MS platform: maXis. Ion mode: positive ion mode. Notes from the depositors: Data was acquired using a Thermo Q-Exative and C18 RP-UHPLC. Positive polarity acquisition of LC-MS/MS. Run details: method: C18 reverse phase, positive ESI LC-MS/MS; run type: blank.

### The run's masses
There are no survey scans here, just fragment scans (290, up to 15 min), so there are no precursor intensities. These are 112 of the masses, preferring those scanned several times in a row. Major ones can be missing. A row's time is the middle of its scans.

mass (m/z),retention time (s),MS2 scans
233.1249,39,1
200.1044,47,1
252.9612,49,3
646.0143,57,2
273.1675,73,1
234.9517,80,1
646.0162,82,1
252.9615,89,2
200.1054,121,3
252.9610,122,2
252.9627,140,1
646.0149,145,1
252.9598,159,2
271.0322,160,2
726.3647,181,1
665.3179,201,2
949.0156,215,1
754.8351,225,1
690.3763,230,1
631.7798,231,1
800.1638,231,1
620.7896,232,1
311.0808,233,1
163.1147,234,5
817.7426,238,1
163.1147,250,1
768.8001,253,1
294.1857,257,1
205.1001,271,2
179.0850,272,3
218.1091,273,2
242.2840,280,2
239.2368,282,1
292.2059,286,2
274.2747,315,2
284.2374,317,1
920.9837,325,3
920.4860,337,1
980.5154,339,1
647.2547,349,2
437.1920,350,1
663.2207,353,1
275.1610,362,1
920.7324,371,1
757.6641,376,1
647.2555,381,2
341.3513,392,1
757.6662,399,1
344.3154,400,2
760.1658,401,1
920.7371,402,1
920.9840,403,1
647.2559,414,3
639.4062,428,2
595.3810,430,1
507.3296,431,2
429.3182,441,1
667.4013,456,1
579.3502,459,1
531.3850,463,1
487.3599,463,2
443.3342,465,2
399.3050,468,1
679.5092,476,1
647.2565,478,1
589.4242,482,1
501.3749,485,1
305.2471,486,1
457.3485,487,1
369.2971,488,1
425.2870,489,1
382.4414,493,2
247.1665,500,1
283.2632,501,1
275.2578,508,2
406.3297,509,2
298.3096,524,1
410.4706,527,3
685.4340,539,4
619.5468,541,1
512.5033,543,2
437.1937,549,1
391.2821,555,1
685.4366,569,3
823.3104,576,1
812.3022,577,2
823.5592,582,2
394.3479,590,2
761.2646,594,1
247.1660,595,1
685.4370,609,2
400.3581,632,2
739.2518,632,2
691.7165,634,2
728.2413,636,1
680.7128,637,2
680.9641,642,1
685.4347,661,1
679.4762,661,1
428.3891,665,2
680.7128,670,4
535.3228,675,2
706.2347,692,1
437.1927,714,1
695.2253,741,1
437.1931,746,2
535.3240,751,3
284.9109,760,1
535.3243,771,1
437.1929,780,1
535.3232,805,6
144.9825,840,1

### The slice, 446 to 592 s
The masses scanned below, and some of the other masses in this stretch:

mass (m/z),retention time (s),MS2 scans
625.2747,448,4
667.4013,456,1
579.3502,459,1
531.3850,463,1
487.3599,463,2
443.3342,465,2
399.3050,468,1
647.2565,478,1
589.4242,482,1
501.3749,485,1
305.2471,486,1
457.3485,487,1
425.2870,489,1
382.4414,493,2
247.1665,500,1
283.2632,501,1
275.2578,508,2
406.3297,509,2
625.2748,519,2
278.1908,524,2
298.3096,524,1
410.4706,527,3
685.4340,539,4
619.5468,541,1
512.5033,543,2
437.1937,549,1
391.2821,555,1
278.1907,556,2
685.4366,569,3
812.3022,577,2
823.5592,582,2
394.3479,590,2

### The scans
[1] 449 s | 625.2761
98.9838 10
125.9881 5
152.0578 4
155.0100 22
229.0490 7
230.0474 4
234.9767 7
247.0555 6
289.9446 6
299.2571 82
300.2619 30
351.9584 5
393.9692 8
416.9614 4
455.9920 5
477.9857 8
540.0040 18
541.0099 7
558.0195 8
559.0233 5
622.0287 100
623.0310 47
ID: C24H51O14P2+; most likely C24H50O14P2 as [M+H]+. No structure assigned. Some main peaks are unassigned, so the spectrum may be mixed.

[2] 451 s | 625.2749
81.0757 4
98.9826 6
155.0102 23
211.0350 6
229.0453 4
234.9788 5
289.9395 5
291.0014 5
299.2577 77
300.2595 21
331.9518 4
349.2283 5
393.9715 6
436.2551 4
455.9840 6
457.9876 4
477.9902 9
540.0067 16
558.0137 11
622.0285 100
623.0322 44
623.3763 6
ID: C24H51O14P2+; most likely C24H50O14P2 as [M+H]+. No structure assigned. Some main peaks are unassigned, so the spectrum may be mixed.

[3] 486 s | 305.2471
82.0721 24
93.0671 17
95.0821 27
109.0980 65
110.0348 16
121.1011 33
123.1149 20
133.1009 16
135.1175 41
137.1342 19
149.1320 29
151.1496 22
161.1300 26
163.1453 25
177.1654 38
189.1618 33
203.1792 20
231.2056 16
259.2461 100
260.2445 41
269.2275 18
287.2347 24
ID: Composition C20H33O2+; not identified further. Some main peaks are unassigned, so the spectrum may be mixed.

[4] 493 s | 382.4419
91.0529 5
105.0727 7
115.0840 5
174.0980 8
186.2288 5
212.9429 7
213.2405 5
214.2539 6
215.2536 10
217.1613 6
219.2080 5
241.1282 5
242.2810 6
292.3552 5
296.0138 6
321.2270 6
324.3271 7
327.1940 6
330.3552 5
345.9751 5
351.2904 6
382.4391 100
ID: Tentative composition C26H56N+. A better scan would help confirm this.

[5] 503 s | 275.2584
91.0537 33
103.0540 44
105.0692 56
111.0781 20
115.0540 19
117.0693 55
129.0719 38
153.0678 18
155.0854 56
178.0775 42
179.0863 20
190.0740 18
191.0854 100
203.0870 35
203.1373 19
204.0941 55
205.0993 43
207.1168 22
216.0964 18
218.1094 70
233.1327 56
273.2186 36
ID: Unknown.

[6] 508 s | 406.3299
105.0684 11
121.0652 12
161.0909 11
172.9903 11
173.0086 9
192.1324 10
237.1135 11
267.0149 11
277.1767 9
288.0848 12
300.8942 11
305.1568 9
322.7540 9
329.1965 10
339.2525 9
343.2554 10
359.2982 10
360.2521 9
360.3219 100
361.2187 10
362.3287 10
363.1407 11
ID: Tentative composition C25H44NO3+. A better scan would help confirm this.

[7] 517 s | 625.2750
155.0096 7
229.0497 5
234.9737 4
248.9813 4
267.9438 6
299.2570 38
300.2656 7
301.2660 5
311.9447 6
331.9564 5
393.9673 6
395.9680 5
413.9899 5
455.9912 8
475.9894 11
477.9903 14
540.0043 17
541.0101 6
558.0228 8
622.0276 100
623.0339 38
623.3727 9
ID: C24H51O14P2+; most likely C24H50O14P2 as [M+H]+. No structure assigned. Some main peaks are unassigned, so the spectrum may be mixed.

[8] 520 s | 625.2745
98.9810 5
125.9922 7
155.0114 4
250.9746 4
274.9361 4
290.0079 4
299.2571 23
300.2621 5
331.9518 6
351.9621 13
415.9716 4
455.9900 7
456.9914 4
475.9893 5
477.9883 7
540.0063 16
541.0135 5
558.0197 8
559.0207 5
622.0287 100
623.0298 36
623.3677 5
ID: Tentative composition C24H51O14P2+. A better scan would help confirm this. Some main peaks are unassigned, so the spectrum may be mixed.

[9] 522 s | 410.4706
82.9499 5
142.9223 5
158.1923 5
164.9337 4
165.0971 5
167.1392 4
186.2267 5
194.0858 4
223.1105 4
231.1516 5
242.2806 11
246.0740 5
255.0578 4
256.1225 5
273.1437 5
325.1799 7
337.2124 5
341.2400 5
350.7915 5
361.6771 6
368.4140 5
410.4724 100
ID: Tentative composition C28H60N+. A better scan would help confirm this.

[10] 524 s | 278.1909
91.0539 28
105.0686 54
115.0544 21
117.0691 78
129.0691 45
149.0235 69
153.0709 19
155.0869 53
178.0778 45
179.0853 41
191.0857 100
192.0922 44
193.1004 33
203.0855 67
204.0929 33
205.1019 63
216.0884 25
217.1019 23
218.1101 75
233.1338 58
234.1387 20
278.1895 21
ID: Composition C20H24N+; not identified further. A better scan would help confirm this.

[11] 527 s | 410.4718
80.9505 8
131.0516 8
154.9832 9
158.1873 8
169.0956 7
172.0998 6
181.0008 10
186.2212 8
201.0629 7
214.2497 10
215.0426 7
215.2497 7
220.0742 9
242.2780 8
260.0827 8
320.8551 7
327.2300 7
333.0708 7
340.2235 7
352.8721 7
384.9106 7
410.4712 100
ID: Tentative composition C28H60N+. A better scan would help confirm this.

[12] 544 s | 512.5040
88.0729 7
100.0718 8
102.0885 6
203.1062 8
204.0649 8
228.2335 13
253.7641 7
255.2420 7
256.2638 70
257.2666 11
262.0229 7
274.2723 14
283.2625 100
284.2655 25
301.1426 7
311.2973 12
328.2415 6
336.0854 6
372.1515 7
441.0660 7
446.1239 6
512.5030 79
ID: Composition C32H66NO3+; not identified further. A better scan would help confirm this.
Annotated peaks:
  256.2638 C16H34NO+
  283.2625 C18H35O2+
  512.5030 precursor

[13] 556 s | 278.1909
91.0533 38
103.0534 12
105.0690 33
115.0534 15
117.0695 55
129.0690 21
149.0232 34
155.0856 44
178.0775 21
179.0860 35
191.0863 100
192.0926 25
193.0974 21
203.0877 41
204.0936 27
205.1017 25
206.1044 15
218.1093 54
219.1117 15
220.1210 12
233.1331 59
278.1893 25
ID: Composition C20H24N+; not identified further.
Annotated peaks:
  91.0533 C7H7+ loss of C13H17N
  103.0534 C8H7+ loss of C12H17N
  105.0690 C8H9+ loss of C12H15N
  115.0534 C9H7+ loss of C11H17N
  117.0695 C9H9+ loss of C11H15N
  129.0690 C10H9+ loss of C10H15N
  155.0856 C12H11+ loss of C8H13N
  178.0775 C14H10+•
  179.0860 C14H11+ loss of C6H13N
  192.0926 C15H12+•
  204.0936 C16H12+•
  205.1017 C16H13+ loss of C4H11N
  218.1093 C17H14+•
  233.1331 C18H17+ loss of C2H7N
  278.1893 precursor

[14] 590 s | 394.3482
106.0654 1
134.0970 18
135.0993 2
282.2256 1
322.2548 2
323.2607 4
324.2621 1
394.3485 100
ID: [M+H]+ of C28H43N, probably DODPA, CC(C)(C)CC(C)(C)c1ccc(Nc2ccc(C(C)(C)CC(C)(C)C)cc2)cc1.
Ranked candidates for C28H43N [M+H]+:
  DODPA, CC(C)(C)CC(C)(C)c1ccc(Nc2ccc(C(C)(C)CC(C)(C)C)cc2)cc1: 0.71
  CCCCCC(C)(C)c1ccc(Nc2ccc(C(C)(C)CCCCC)cc2)cc1: 0.12
  CCC(C)(C)C(C)(C)c1ccc(Nc2ccc(C(C)(C)C(C)(C)CC)cc2)cc1: 0.04
  something else: 0.13
Annotated peaks:
  106.0654 C7H8N+
  134.0970 C9H12N+
  323.2607 C23H33N+•
  394.3485 precursor

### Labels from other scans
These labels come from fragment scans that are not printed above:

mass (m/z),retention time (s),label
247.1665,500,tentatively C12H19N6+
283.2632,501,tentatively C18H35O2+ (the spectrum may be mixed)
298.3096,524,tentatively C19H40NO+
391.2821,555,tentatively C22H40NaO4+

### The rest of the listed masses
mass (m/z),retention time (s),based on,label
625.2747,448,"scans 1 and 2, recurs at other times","probably C24H50O14P2 [M+H]+ (the spectrum may be mixed) (perhaps background, or a peak's tail)"
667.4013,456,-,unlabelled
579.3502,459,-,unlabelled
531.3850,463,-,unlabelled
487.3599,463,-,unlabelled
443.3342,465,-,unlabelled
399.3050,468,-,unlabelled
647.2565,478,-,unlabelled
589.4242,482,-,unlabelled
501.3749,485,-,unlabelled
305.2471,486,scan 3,probably C20H33O2+ (the spectrum may be mixed)
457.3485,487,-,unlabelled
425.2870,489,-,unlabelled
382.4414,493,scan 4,tentatively C26H56N+
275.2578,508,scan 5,unlabelled
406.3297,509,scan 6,tentatively C25H44NO3+
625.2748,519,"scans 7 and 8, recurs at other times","probably C24H50O14P2 [M+H]+ (the spectrum may be mixed) (perhaps background, or a peak's tail)"
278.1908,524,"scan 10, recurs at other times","probably C20H24N+ (perhaps background, or a peak's tail)"
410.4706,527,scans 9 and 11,tentatively C28H60N+
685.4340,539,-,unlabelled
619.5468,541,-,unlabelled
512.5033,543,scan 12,probably C32H66NO3+
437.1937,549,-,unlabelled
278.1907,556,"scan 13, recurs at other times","C20H24N+ (perhaps background, or a peak's tail)"
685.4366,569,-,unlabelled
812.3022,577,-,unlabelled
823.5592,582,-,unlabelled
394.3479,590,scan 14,"likely DODPA, C28H43N [M+H]+, usually a lab contaminant"